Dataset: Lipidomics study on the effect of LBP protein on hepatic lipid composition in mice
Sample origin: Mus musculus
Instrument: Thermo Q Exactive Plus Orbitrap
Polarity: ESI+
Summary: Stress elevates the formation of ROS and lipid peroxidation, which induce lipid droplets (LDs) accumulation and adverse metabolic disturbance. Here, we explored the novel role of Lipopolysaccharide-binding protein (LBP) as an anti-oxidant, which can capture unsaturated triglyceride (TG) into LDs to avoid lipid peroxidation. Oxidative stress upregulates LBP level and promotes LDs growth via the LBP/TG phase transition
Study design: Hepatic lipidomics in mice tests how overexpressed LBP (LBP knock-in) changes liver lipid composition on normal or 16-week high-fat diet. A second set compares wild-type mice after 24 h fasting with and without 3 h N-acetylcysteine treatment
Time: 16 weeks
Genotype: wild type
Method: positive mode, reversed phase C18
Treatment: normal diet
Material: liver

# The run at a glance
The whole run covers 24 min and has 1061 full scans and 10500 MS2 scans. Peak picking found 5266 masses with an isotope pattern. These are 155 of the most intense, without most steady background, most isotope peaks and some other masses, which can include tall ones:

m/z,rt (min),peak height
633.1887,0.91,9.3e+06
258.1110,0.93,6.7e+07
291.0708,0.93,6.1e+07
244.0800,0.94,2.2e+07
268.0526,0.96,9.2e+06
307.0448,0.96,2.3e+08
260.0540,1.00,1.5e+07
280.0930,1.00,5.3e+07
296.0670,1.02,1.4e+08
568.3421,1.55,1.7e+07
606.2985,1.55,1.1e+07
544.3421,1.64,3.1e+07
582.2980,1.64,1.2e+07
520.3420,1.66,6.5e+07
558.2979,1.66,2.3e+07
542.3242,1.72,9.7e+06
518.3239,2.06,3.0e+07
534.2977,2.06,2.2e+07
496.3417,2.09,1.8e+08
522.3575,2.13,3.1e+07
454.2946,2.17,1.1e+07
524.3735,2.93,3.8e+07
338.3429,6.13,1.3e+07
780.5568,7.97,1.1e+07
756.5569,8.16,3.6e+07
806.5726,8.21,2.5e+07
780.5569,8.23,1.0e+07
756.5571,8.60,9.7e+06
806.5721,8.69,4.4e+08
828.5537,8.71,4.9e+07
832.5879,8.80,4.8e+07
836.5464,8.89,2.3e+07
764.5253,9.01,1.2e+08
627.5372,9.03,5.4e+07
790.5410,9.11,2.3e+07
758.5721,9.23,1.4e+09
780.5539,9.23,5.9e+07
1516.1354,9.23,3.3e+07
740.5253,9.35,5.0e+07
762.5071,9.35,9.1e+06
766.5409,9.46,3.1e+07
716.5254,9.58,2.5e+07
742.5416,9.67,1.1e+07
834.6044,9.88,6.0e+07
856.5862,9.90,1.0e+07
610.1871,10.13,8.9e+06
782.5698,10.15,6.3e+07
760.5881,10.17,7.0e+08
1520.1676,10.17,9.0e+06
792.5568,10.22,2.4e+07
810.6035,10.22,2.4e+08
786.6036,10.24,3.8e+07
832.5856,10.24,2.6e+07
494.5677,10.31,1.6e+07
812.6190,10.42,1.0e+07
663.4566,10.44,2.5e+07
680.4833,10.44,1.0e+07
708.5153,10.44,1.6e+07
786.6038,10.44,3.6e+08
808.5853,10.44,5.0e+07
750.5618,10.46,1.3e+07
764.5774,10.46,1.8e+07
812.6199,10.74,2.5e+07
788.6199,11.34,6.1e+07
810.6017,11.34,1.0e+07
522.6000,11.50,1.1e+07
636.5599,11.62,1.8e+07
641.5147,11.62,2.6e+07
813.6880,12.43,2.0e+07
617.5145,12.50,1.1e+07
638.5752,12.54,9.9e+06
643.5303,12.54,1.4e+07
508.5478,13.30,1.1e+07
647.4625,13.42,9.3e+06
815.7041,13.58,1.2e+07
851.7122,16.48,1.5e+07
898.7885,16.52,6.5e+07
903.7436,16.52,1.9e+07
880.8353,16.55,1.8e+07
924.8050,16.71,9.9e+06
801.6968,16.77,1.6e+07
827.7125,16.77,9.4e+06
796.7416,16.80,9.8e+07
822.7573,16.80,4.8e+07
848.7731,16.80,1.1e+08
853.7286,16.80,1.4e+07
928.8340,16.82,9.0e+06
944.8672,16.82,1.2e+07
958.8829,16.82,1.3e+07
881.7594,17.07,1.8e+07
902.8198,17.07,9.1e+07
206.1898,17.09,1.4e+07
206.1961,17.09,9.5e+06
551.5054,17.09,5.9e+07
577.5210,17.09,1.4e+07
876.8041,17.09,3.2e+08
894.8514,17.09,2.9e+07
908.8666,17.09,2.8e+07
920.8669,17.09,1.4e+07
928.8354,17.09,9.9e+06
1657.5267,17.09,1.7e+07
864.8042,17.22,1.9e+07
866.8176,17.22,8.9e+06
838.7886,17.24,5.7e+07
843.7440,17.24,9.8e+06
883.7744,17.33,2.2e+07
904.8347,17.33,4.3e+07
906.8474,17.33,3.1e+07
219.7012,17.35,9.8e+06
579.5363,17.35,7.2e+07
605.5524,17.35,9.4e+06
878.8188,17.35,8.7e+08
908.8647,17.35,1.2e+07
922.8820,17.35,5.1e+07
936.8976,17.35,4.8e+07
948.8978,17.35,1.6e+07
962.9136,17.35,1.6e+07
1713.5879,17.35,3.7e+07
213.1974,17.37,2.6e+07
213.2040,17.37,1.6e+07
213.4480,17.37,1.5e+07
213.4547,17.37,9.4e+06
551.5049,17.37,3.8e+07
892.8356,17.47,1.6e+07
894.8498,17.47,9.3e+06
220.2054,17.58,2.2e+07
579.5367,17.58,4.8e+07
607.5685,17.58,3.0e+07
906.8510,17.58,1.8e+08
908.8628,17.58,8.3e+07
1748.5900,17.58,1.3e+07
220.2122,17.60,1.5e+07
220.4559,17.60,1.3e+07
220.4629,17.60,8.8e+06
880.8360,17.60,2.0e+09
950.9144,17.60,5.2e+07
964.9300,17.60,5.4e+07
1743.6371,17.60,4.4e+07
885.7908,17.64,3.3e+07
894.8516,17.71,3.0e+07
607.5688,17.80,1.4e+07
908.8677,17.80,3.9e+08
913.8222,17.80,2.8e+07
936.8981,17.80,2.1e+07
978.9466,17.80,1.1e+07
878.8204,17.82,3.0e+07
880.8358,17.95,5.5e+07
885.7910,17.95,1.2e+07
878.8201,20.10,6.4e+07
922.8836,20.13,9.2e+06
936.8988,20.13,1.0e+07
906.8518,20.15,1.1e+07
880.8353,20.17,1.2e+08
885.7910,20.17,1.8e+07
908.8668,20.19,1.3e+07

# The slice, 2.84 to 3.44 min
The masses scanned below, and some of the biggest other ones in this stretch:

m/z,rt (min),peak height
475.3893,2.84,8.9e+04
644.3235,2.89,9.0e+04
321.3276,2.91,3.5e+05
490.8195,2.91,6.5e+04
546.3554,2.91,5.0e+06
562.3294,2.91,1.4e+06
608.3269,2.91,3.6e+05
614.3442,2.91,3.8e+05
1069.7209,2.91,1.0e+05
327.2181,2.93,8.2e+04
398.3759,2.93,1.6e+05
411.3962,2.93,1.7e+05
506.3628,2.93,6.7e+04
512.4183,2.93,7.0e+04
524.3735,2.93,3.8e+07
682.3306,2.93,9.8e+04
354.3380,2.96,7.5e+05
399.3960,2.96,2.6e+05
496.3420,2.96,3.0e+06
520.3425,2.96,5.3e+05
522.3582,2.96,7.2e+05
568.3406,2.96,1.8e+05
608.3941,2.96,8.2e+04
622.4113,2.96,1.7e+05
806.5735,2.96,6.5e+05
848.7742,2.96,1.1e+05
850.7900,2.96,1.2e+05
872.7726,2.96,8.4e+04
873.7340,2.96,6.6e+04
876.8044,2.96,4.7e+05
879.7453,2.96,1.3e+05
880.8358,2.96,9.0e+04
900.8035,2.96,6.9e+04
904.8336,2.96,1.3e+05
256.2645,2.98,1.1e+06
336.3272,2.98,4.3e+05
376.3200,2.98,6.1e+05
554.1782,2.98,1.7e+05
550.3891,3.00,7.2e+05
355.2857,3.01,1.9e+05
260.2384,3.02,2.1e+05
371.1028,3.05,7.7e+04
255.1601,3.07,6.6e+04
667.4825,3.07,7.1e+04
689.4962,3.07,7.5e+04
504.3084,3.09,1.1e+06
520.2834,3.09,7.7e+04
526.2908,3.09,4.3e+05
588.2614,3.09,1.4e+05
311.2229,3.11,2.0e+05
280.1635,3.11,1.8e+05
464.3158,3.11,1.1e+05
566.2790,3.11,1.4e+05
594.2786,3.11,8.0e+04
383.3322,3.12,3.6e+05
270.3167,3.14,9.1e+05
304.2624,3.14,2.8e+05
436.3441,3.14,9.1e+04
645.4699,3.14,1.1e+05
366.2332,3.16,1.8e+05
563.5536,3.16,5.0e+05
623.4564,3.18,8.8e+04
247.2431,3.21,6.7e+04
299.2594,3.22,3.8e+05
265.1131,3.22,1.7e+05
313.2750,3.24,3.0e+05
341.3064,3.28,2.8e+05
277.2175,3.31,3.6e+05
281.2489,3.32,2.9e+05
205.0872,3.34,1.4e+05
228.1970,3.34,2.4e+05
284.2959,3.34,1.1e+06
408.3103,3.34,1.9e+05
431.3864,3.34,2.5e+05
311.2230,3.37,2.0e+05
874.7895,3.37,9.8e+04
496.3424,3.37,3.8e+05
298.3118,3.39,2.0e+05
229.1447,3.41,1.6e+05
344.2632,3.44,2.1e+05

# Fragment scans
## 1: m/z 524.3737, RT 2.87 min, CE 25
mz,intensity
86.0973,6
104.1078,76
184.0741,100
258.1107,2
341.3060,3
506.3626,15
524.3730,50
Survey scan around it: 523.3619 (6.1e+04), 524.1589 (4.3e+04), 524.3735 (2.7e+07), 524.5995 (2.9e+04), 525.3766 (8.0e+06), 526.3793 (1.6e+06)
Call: lysophosphatidylcholine; LPC 18:0; C26H54NO7P; [M+H]+.
Peak assignments:
524.3730: C26H55NO7P+ precursor
506.3626: C26H53NO6P+ (H2O lost)
184.0741: C5H15NO4P+
104.1078: C5H14NO+
86.0973: C5H12N+

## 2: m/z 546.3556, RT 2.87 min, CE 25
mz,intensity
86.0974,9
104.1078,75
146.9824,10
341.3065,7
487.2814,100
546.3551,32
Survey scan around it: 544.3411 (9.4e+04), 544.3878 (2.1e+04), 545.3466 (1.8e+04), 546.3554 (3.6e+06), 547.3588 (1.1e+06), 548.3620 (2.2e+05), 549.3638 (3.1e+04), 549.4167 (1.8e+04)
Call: Appears at about the same time as scan 1, and together they fit one molecule, C26H54NO7P, as [M+H]+ there and [M+Na]+ here. Lipid LPC 18:0 (C26H54NO7P, [M+Na]+), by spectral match. Compound class: lysophosphatidylcholine.
Peak assignments:
546.3551: C26H54NNaO7P+ precursor
146.9824: C2H5NaO4P+
104.1078: C5H14NO+

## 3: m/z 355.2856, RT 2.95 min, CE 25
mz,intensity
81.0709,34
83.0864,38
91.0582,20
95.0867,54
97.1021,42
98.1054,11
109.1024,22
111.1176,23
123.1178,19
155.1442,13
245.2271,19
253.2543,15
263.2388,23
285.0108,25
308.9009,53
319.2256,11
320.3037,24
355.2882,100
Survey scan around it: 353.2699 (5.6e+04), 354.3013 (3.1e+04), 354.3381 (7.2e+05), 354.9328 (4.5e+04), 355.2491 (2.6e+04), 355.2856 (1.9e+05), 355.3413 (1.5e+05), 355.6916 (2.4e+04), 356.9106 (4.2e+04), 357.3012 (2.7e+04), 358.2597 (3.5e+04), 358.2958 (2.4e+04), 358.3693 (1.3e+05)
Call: Ion formula C21H39O4+; adduct and structure open.
Peak assignments:
355.2882: C21H39O4+ precursor
263.2388: C18H31O+ (C3H8O3 lost)
253.2543: C17H33O+ (C4H6O3 lost)
155.1442: C10H19O+
123.1178: C9H15+
111.1176: C8H15+
109.1024: C8H13+
97.1021: C7H13+
95.0867: C7H11+
83.0864: C6H11+
81.0709: C6H9+

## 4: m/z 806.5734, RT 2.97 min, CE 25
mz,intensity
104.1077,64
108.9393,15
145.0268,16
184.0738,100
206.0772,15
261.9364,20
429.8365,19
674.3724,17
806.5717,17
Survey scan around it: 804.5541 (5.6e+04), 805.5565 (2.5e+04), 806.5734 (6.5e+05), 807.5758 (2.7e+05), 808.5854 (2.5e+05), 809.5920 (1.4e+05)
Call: Level 3: PC 38:6 | C46H80NO8P | [M+H]+.
Peak assignments:
806.5717: C46H81NO8P+ precursor
145.0268: C2H10O5P+
104.1077: C5H14NO+

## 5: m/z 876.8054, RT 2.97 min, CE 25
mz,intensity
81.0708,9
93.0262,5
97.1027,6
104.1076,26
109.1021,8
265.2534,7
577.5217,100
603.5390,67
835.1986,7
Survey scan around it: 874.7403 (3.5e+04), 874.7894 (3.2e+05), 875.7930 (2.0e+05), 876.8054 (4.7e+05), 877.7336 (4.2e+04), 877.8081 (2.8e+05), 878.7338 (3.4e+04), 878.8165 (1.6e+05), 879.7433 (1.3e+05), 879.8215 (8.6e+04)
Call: Ion formula C55H106NO6+; adduct and structure open. Class: Glycerolipids.
Peak assignments:
603.5390: C39H71O4+
577.5217: C37H69O4+
109.1021: C8H13+
97.1027: C7H13+
81.0708: C6H9+

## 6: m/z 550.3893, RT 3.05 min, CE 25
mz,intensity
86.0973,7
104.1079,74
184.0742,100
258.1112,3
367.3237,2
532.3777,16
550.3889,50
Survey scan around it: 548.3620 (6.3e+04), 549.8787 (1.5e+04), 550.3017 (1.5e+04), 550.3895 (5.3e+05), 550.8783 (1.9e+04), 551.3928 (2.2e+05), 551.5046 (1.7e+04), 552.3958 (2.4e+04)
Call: Lipid: LPC 20:1 (C28H56NO7P, [M+H]+). The chain is known only by its carbons and double bonds.
Peak assignments:
550.3889: C28H57NO7P+ precursor
184.0742: C5H15NO4P+
104.1079: C5H14NO+
86.0973: C5H12N+

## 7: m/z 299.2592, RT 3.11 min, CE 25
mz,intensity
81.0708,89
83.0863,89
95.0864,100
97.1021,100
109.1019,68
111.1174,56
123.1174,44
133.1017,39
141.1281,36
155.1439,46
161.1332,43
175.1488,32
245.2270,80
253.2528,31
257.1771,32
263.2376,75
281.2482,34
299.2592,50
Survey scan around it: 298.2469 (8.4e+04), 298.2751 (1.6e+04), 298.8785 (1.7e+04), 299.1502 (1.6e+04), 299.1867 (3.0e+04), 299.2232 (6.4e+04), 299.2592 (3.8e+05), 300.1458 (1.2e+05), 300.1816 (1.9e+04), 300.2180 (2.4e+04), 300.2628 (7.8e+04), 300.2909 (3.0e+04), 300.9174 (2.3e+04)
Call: Ion formula C18H35O3+; adduct and structure open.
Peak assignments:
299.2592: C18H35O3+ precursor
161.1332: C12H17+
155.1439: C10H19O+ (C8H16O2 lost)
141.1281: C9H17O+ (C9H18O2 lost)
133.1017: C10H13+
123.1174: C9H15+ (C9H20O3 lost)
111.1174: C8H15+ (C10H20O3 lost)
109.1019: C8H13+ (C10H22O3 lost)
97.1021: C7H13+
95.0864: C7H11+
83.0863: C6H11+
81.0708: C6H9+

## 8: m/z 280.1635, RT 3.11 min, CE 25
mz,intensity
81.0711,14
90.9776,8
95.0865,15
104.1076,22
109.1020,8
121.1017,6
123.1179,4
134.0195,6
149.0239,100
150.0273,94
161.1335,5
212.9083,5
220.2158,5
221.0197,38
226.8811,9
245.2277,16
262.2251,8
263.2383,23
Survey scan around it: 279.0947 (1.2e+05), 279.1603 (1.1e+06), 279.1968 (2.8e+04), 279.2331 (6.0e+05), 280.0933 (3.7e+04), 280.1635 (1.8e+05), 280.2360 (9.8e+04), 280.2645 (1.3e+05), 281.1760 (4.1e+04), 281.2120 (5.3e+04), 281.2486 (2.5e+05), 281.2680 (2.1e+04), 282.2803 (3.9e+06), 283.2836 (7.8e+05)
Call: Ion formula C16H23O4+; adduct and structure open. What was isolated is the M+1 isotope of that ion. The spectrum may be mixed.

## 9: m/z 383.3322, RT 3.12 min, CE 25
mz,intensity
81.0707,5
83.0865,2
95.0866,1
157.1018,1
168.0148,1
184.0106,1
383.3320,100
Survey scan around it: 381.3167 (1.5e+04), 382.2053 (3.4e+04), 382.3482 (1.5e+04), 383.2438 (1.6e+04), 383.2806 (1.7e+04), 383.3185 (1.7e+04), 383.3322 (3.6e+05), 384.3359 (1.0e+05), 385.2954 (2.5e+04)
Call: Ion formula C27H43O+; adduct and structure open. Class: Steroids and steroid derivatives.
Peak assignments:
383.3320: C27H43O+ precursor
157.1018: C12H13+
95.0866: C7H11+
83.0865: C6H11+
81.0707: C6H9+

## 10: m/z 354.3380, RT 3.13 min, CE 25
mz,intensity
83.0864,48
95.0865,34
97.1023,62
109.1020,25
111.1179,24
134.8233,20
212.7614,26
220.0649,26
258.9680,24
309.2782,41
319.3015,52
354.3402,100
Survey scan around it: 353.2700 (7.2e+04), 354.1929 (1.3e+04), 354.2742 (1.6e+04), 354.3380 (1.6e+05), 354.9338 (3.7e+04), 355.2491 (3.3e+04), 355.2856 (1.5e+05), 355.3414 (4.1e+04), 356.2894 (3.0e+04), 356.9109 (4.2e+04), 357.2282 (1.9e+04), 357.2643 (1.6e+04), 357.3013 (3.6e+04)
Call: Ion formula C22H44NO2+; adduct and structure open.
Peak assignments:
354.3402: C22H44NO2+ precursor
319.3015: C22H39O+ (H2O + NH3 lost)
111.1179: C8H15+
109.1020: C8H13+
97.1023: C7H13+
95.0865: C7H11+
83.0864: C6H11+

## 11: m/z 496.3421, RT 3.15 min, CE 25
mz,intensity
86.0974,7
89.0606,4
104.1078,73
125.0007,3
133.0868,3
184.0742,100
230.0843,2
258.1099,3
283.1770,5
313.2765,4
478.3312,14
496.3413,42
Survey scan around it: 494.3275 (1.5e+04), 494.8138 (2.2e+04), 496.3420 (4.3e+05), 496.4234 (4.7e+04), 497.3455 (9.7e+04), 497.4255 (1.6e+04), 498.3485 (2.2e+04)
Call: LPC 16:0, C24H50NO7P, [M+H]+; lysophosphatidylcholine by its class-specific fragments.
Peak assignments:
496.3413: C24H51NO7P+ precursor
184.0742: C5H15NO4P+
104.1078: C5H14NO+
86.0974: C5H12N+

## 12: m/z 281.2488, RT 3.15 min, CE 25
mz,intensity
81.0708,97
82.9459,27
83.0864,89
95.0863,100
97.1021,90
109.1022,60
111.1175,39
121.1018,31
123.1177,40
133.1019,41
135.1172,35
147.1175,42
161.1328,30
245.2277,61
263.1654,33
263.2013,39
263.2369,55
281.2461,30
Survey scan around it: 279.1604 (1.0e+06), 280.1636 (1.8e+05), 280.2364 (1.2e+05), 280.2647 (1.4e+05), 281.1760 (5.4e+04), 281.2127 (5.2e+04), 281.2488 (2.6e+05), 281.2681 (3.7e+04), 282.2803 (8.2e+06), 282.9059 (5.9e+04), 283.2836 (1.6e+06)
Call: Ion formula C18H33O2+; adduct and structure open.
Peak assignments:
245.2277: C18H29+ (2 H2O lost)
147.1175: C11H15+
135.1172: C10H15+ (C8H18O2 lost)
133.1019: C10H13+
123.1177: C9H15+ (C9H18O2 lost)
121.1018: C9H13+ (C9H20O2 lost)
111.1175: C8H15+ (C10H18O2 lost)
109.1022: C8H13+ (C10H20O2 lost)
97.1021: C7H13+ (C11H20O2 lost)
95.0863: C7H11+ (C11H22O2 lost)
83.0864: C6H11+ (C12H22O2 lost)
81.0708: C6H9+

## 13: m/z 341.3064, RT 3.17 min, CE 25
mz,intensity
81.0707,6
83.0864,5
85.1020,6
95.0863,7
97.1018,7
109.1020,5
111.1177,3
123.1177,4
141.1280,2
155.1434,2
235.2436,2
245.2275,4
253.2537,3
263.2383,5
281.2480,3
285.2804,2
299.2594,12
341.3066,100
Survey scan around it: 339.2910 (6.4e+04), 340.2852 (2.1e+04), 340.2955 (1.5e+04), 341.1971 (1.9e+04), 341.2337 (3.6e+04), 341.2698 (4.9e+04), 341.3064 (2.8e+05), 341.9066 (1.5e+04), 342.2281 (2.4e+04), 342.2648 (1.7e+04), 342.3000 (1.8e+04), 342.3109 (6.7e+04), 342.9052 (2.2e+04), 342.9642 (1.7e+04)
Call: Ion formula C21H41O3+; adduct and structure open.
Peak assignments:
341.3066: C21H41O3+ precursor
299.2594: C18H35O3+ (C3H6 lost)
285.2804: C18H37O2+ (C3H4O lost)
263.2383: C18H31O+
253.2537: C17H33O+ (C4H8O2 lost)
245.2275: C18H29+
235.2436: C17H31+ (C4H10O3 lost)
155.1434: C10H19O+ (C11H22O2 lost)
141.1280: C9H17O+
123.1177: C9H15+
111.1177: C8H15+
109.1020: C8H13+
97.1018: C7H13+
95.0863: C7H11+
85.1020: C6H13+
83.0864: C6H11+
81.0707: C6H9+

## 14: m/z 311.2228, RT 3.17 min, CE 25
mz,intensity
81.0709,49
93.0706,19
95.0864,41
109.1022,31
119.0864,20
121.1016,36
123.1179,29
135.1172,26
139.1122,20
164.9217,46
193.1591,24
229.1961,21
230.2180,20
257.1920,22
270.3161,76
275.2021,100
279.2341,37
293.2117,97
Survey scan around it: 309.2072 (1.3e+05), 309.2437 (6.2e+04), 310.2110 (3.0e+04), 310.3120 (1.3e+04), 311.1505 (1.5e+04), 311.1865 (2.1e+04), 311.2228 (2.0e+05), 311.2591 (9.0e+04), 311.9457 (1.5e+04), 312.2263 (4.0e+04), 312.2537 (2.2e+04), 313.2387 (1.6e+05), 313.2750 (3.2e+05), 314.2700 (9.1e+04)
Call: Ion formula C18H31O4+; adduct and structure open.
Peak assignments:
275.2021: C18H27O2+ (2 H2O lost)
257.1920: C18H25O+ (3 H2O lost)
229.1961: C17H25+
139.1122: C9H15O+ (C9H16O3 lost)
135.1172: C10H15+ (C8H16O4 lost)
123.1179: C9H15+ (C9H16O4 lost)
121.1016: C9H13+ (C9H18O4 lost)
119.0864: C9H11+ (C9H20O4 lost)
109.1022: C8H13+
95.0864: C7H11+
93.0706: C7H9+
81.0709: C6H9+

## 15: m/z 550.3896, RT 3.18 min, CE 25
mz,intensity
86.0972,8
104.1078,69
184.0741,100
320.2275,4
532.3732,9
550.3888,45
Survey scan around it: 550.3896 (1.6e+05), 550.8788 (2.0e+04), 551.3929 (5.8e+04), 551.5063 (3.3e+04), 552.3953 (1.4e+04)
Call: LPC 20:1, C28H56NO7P, [M+H]+; lysophosphatidylcholine by its class-specific fragments.
Peak assignments:
550.3888: C28H57NO7P+ precursor
184.0741: C5H15NO4P+
104.1078: C5H14NO+
86.0972: C5H12N+

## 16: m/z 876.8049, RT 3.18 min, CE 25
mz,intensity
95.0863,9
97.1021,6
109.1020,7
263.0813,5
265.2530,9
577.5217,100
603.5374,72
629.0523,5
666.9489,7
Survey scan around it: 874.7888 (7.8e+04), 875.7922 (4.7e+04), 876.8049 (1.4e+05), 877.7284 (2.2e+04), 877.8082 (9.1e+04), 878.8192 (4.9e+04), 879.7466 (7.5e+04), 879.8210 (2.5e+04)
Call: [M+NH4]+ of TG 52:2, C55H102O6 (rule-based lipid annotation).
Peak assignments:
603.5374: C39H71O4+
577.5217: C37H69O4+
109.1020: C8H13+
97.1021: C7H13+
95.0863: C7H11+

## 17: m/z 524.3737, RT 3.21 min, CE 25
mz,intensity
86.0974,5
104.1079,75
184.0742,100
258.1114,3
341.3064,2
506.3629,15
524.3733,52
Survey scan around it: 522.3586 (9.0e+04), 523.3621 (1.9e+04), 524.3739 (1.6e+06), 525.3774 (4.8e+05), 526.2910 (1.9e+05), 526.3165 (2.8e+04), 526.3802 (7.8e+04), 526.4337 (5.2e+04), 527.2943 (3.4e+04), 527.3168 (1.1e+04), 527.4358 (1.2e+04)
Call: [M+H]+ of LPC 18:0, C26H54NO7P (rule-based lipid annotation).
Peak assignments:
524.3733: C26H55NO7P+ precursor
506.3629: C26H53NO6P+ (H2O lost)
184.0742: C5H15NO4P+
104.1079: C5H14NO+
86.0974: C5H12N+

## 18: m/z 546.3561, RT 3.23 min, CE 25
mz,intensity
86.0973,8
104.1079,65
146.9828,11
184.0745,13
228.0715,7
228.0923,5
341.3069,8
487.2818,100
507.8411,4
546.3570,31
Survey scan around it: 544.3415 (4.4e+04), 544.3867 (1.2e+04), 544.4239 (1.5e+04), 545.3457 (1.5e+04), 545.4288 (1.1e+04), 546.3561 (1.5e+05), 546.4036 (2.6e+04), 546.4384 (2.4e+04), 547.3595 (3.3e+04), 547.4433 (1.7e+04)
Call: This mass peaks at the same time as that of scan 1, and together they fit one molecule, C26H54NO7P, as [M+H]+ there and [M+Na]+ here. Lipid LPC 18:0 (C26H54NO7P, [M+Na]+), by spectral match.
Peak assignments:
546.3570: C26H54NNaO7P+ precursor
487.2818: C23H45NaO7P+ (C3H9N lost)
341.3069: C21H41O3+
146.9828: C2H5NaO4P+
104.1079: C5H14NO+

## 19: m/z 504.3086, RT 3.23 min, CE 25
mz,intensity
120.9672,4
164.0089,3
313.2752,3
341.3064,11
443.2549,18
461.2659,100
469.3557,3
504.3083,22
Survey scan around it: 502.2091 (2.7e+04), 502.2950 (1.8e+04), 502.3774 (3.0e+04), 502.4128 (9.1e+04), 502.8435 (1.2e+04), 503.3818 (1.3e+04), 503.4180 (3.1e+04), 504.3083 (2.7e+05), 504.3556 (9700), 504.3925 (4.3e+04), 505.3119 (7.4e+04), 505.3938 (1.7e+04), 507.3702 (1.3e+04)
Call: Lipid LPE 18:0 (C23H48NO7P, [M+Na]+), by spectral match. Compound class: lysophosphatidylethanolamine.
Peak assignments:
504.3083: C23H48NNaO7P+ precursor
461.2659: C21H43NaO7P+ (C2H5N lost)
164.0089: C2H8NNaO4P+

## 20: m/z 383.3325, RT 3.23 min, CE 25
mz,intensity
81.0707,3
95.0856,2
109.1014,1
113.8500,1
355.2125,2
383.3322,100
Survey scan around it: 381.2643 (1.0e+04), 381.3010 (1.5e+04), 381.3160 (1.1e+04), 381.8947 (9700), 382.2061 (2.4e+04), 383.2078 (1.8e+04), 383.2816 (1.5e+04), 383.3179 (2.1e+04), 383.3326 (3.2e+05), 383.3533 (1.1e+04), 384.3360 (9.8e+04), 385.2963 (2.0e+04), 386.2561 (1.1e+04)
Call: Ion formula C27H43O+; adduct and structure open. Class: Steroids and steroid derivatives.
Peak assignments:
383.3322: C27H43O+ precursor
109.1014: C8H13+
95.0856: C7H11+
81.0707: C6H9+
Possible structures (probability):
3,5-cholestadien-7-one, CC(C)CCCC(C)C1CCC2C3C(=O)C=C4C=CCCC4(C)C3CCC12C as [M+H]+, p=0.33
CC(C)CCCC(C)C1CCC2C3C(C=O)=C4C=CCCC4(C)C3CCC12C as [M+H]+, p=0.16
7-Oxocholesterol, CC(C)CCCC(C)C1CCC2C3C(=O)C=C4CC(O)CCC4(C)C3CCC12C as [M+H-H2O]+, p=0.15
7beta-hydroperoxycholesterol, CC(C)CCCC(C)C1CCC2C3C(OO)C=C4CC(O)CCC4(C)C3CCC12C as [M+H-2H2O]+, p=0.03
something else, p=0.33

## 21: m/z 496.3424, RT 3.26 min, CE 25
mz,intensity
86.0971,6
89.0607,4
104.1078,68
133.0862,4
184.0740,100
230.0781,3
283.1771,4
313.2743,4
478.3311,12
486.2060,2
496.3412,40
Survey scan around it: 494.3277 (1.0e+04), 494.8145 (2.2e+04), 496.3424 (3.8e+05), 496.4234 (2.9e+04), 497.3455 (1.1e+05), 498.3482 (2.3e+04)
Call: Fragments are those of a lysophosphatidylcholine. Mass fits LPC 16:0, C24H50NO7P, as [M+H]+.
Peak assignments:
496.3412: C24H51NO7P+ precursor
184.0740: C5H15NO4P+
104.1078: C5H14NO+
86.0971: C5H12N+

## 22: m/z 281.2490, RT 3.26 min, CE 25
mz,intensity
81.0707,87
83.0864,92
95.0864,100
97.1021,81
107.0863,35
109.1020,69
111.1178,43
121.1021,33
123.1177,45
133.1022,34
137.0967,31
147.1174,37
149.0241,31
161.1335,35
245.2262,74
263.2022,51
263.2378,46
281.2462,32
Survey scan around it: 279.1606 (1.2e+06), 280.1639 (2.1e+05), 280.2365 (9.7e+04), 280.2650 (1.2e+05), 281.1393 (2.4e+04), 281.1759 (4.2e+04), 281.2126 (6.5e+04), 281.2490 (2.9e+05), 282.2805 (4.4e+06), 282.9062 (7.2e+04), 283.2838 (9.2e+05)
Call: Ion formula C18H33O2+; adduct and structure open. Class: Fatty Acyls.
Peak assignments:
147.1174: C11H15+
137.0967: C9H13O+ (C9H20O lost)
133.1022: C10H13+
123.1177: C9H15+ (C9H18O2 lost)
121.1021: C9H13+ (C9H20O2 lost)
111.1178: C8H15+ (C10H18O2 lost)
109.1020: C8H13+ (C10H20O2 lost)
107.0863: C8H11+ (C10H22O2 lost)
97.1021: C7H13+ (C11H20O2 lost)
95.0864: C7H11+ (C11H22O2 lost)
83.0864: C6H11+ (C12H22O2 lost)
81.0707: C6H9+

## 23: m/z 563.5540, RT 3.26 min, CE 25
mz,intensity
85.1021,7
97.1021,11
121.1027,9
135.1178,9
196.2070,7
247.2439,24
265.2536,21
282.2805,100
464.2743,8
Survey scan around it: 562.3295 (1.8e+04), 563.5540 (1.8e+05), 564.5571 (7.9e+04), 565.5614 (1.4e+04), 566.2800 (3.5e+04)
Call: Ion formula C36H71N2O2+; adduct and structure open. Class: Fatty Acyls.
Peak assignments:
282.2805: C18H36NO+
247.2439: C18H31+
196.2070: C13H26N+
135.1178: C10H15+
121.1027: C9H13+
97.1021: C7H13+
85.1021: C6H13+

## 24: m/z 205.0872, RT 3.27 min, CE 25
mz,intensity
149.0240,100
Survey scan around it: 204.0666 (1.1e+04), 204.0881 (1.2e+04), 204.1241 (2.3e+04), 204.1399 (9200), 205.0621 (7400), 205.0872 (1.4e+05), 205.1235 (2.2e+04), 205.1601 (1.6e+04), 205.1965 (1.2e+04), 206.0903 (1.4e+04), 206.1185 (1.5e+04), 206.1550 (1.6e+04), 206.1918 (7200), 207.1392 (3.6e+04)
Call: Ion formula C12H13O3+; adduct and structure open.
Peak assignments:
149.0240: C8H5O3+ (C4H8 lost)
Possible structures for C12H14O4 [M+H-H2O]+ (probability):
Diethyl phthalate, CCOC(=O)c1ccccc1C(=O)OCC, p=0.27
something else, p=0.73

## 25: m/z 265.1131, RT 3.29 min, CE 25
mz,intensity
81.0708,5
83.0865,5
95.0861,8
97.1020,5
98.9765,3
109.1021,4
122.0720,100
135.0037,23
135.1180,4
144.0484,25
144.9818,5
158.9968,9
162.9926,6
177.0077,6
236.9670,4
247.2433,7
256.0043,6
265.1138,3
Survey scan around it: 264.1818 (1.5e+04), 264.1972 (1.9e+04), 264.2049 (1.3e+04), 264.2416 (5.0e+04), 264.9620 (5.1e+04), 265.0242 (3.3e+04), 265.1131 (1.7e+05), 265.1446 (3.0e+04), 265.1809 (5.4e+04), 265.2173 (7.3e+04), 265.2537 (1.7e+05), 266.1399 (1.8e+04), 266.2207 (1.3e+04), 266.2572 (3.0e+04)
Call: Ion formula C12H17N4OS+; adduct and structure open. Class: Diazines.
Peak assignments:
265.1138: C12H17N4OS+ precursor
144.0484: C6H10NOS+ (C6H7N3 lost)
135.1180: C10H15+ (C2H2N4OS lost)
122.0720: C6H8N3+ (C6H9NOS lost)
97.1020: C7H13+ (C5H4N4OS lost)
95.0861: C7H11+ (C5H6N4OS lost)
83.0865: C6H11+ (C6H6N4OS lost)
81.0708: C6H9+ (C6H8N4OS lost)

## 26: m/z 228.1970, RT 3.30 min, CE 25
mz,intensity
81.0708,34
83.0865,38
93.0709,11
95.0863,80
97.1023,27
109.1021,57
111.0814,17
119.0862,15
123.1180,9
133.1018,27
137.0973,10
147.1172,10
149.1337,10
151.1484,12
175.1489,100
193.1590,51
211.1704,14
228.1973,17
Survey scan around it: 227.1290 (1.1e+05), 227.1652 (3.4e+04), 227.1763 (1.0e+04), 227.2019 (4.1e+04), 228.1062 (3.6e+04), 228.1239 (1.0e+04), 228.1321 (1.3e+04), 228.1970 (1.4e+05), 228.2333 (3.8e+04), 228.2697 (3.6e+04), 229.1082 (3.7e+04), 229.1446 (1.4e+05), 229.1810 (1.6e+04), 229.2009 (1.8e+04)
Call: Ion formula C13H26NO2+; adduct and structure open. Class: Fatty Acyls.
Peak assignments:
228.1973: C13H26NO2+ precursor
211.1704: C13H23O2+ (NH3 lost)
175.1489: C13H19+ (2 H2O + NH3 lost)
151.1484: C11H19+ (C2H7NO2 lost)
149.1337: C11H17+
147.1172: C11H15+
133.1018: C10H13+
123.1180: C9H15+ (C4H11NO2 lost)
119.0862: C9H11+
111.0814: C7H11O+ (C6H15NO lost)
109.1021: C8H13+ (C5H13NO2 lost)
97.1023: C7H13+ (C6H13NO2 lost)
95.0863: C7H11+ (C6H15NO2 lost)
93.0709: C7H9+
83.0865: C6H11+ (C7H15NO2 lost)
81.0708: C6H9+ (C7H17NO2 lost)

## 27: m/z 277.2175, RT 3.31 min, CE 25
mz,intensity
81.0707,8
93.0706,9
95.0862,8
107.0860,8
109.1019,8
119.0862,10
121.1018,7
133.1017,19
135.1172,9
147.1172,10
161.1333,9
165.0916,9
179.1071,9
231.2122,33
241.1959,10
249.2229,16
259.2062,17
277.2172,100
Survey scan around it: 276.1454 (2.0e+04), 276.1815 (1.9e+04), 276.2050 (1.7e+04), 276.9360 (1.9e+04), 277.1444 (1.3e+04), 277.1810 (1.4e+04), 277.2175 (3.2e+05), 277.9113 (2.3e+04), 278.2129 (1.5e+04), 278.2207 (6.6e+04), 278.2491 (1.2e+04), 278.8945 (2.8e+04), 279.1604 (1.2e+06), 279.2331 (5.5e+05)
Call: Ion formula C18H29O2+; adduct and structure open.
Peak assignments:
277.2172: C18H29O2+ precursor
249.2229: C17H29O+ (CO lost)
231.2122: C17H27+ (CH2O2 lost)
165.0916: C10H13O2+ (C8H16 lost)
161.1333: C12H17+ (C6H12O2 lost)
147.1172: C11H15+ (C7H14O2 lost)
135.1172: C10H15+ (C8H14O2 lost)
133.1017: C10H13+ (C8H16O2 lost)
121.1018: C9H13+ (C9H16O2 lost)
119.0862: C9H11+ (C9H18O2 lost)
109.1019: C8H13+ (C10H16O2 lost)
107.0860: C8H11+ (C10H18O2 lost)
95.0862: C7H11+ (C11H18O2 lost)
93.0706: C7H9+ (C11H20O2 lost)
81.0707: C6H9+ (C12H20O2 lost)

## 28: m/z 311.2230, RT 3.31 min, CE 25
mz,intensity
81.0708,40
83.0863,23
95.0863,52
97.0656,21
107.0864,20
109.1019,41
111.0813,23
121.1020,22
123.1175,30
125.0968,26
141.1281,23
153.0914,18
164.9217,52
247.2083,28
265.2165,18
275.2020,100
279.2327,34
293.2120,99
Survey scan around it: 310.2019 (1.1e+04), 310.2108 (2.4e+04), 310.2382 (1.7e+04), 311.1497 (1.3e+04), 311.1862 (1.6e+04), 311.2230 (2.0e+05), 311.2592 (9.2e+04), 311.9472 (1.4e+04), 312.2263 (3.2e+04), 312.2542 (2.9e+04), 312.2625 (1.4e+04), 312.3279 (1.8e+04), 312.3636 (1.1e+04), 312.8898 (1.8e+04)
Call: Ion formula C18H31O4+; adduct and structure open.
Peak assignments:
275.2020: C18H27O2+ (2 H2O lost)
247.2083: C17H27O+ (CH2O2 + H2O lost)
153.0914: C9H13O2+ (C9H18O2 lost)
141.1281: C9H17O+ (C9H14O3 lost)
125.0968: C8H13O+ (C10H18O3 lost)
123.1175: C9H15+ (C9H16O4 lost)
121.1020: C9H13+ (C9H18O4 lost)
111.0813: C7H11O+
109.1019: C8H13+
107.0864: C8H11+
97.0656: C6H9O+
95.0863: C7H11+
83.0863: C6H11+
81.0708: C6H9+

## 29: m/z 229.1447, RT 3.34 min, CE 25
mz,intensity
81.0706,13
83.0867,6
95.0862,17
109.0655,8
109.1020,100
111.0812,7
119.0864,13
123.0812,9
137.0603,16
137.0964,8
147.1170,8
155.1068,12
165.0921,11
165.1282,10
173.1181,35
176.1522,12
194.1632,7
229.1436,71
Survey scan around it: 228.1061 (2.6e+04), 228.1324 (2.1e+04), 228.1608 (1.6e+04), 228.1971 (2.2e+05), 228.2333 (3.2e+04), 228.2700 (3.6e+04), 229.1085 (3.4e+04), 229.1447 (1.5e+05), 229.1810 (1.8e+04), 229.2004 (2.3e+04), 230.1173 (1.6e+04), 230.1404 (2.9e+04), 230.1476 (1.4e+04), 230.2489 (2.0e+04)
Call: Formula candidates: C12H21O4+ 0.81. The first would be C12H20O4 as [M+H]+. Under C12H21O4+: fragment formulas: 173.1181 C9H17O3+, 165.1282 C11H17O+, 165.0921 C10H13O2+, 137.0964 C9H13O+, 123.0812 C8H11O+, 119.0864 C9H11+, 111.0812 C7H11O+, 109.1020 C8H13+, 109.0655 C7H9O+, 95.0862 C7H11+, 83.0867 C6H11+, 81.0706 C6H9+.

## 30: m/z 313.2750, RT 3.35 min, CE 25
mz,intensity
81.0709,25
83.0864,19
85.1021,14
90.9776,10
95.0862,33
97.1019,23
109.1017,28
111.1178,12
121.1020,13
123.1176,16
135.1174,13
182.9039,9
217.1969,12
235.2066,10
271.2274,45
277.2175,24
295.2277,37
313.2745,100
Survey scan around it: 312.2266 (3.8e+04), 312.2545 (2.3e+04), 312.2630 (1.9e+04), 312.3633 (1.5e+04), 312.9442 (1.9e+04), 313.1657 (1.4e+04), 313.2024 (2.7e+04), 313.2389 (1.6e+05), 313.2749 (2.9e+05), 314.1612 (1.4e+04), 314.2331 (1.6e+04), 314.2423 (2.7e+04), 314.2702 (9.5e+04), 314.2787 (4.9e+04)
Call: Ion formula C19H37O3+; adduct and structure open.
Peak assignments:
313.2745: C19H37O3+ precursor
217.1969: C16H25+
135.1174: C10H15+
123.1176: C9H15+ (C10H22O3 lost)
121.1020: C9H13+
111.1178: C8H15+
109.1017: C8H13+
97.1019: C7H13+
95.0862: C7H11+
85.1021: C6H13+
83.0864: C6H11+
81.0709: C6H9+

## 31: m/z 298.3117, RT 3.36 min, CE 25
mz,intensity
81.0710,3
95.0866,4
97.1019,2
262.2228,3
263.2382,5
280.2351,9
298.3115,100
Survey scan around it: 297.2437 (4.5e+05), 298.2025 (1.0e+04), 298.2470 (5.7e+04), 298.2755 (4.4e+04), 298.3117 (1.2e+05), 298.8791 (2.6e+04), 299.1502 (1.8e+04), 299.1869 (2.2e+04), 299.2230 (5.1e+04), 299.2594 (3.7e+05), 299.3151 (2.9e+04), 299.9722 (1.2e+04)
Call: Best ion formula, uncertain: C19H40NO+. The call may need more than this one scan. The spectrum may be mixed.

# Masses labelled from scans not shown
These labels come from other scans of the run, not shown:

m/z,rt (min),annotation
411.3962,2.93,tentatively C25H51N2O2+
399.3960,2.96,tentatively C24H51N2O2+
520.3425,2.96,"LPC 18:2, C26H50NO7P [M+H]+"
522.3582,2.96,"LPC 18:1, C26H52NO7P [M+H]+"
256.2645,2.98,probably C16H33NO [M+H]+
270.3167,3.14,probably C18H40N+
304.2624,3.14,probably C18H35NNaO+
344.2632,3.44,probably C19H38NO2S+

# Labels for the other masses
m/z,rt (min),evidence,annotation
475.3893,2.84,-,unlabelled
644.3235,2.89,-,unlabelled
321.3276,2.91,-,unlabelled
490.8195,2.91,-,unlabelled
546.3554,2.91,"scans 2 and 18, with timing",probably [M+Na]+ of the molecule that gives 524.3735 (LPC 18:0)
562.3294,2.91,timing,probably [M+K]+ of the molecule that gives 524.3735 (LPC 18:0)
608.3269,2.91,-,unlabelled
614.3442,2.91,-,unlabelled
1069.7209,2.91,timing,probably [2M+Na]+ of the molecule that gives 524.3735 (LPC 18:0)
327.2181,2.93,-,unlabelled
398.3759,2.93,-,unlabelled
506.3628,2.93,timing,probably [M+H-H2O]+ of the molecule that gives 524.3735 (LPC 18:0)
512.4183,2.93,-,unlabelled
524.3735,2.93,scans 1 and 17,"LPC 18:0, C26H54NO7P [M+H]+"
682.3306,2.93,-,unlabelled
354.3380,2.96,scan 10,"C22H44NO2+, which with 376.3200 and 336.3272 fits [M+H]+ of C22H43NO2"
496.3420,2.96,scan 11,"LPC 16:0, C24H50NO7P [M+H]+"
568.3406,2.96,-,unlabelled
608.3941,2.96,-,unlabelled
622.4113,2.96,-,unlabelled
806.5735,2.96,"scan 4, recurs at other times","PC 38:6, C46H80NO8P [M+H]+ (perhaps background, or a peak's tail)"
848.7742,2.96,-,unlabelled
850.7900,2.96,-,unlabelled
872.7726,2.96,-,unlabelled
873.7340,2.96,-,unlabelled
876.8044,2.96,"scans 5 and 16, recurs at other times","TG 52:2, C55H102O6 [M+NH4]+ (perhaps background, or a peak's tail)"
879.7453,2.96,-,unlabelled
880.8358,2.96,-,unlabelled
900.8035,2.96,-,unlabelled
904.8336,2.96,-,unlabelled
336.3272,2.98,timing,probably [M+H-H2O]+ of the molecule that gives 354.3380 (C22H43NO2)
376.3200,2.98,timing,probably [M+Na]+ of the molecule that gives 354.3380 (C22H43NO2)
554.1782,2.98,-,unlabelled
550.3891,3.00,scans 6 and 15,"LPC 20:1, C28H56NO7P [M+H]+"
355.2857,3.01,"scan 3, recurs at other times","C21H39O4+ (perhaps background, or a peak's tail)"
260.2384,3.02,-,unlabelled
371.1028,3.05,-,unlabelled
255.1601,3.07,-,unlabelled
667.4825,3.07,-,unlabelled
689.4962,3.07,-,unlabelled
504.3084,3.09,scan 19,"putatively LPE 18:0, C23H48NO7P [M+Na]+"
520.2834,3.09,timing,probably [M+K]+ of the molecule that gives 504.3084 (putatively LPE 18:0)
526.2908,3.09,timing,probably [M+2Na-H]+ of the molecule that gives 504.3084 (putatively LPE 18:0)
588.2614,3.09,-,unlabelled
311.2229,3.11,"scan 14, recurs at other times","C18H31O4+ (perhaps background, or a peak's tail)"
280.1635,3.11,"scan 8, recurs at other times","perhaps an isotope peak of C16H23O4+ (perhaps background, or a peak's tail)"
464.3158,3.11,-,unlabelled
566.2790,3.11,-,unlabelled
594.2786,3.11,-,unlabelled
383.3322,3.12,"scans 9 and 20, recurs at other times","C27H43O+ (perhaps background, or a peak's tail)"
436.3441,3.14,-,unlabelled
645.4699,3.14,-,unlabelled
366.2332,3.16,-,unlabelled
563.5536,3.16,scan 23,C36H71N2O2+
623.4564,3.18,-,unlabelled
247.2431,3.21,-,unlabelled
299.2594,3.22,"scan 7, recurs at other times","C18H35O3+ (perhaps background, or a peak's tail)"
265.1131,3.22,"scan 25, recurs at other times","C12H17N4OS+ (perhaps background, or a peak's tail)"
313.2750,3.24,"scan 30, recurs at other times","C19H37O3+ (perhaps background, or a peak's tail)"
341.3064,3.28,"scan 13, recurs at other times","C21H41O3+ (perhaps background, or a peak's tail)"
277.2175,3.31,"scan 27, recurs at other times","C18H29O2+ (perhaps background, or a peak's tail)"
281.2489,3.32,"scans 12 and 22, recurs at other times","C18H33O2+ (perhaps background, or a peak's tail)"
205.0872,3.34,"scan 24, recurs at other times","C12H13O3+ (perhaps background, or a peak's tail)"
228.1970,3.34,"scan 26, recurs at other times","C13H26NO2+ (perhaps background, or a peak's tail)"
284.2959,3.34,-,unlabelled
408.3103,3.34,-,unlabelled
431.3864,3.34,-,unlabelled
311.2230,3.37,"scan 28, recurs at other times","C18H31O4+ (perhaps background, or a peak's tail)"
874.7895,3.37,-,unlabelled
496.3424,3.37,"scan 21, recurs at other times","LPC 16:0, C24H50NO7P [M+H]+ (perhaps background, or a peak's tail)"
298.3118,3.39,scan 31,tentatively C19H40NO+ (the spectrum may be mixed)
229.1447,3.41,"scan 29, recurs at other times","unlabelled (perhaps background, or a peak's tail)"

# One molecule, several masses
- At 2.93 min, 5 masses probably come from one molecule, LPC 18:0 (C26H54NO7P): 524.3735 [M+H]+, 546.3554 [M+Na]+, 562.3294 [M+K]+, 506.3628 [M+H-H2O]+ and 1069.7209 [2M+Na]+.
- At 2.96 min, 3 masses probably come from one molecule, C22H43NO2: 354.3380 [M+H]+, 376.3200 [M+Na]+ and 336.3272 [M+H-H2O]+.
- At 3.09 min, 3 masses probably come from one molecule, putatively LPE 18:0 (C23H48NO7P): 504.3084 [M+Na]+, 520.2834 [M+K]+ and 526.2908 [M+2Na-H]+.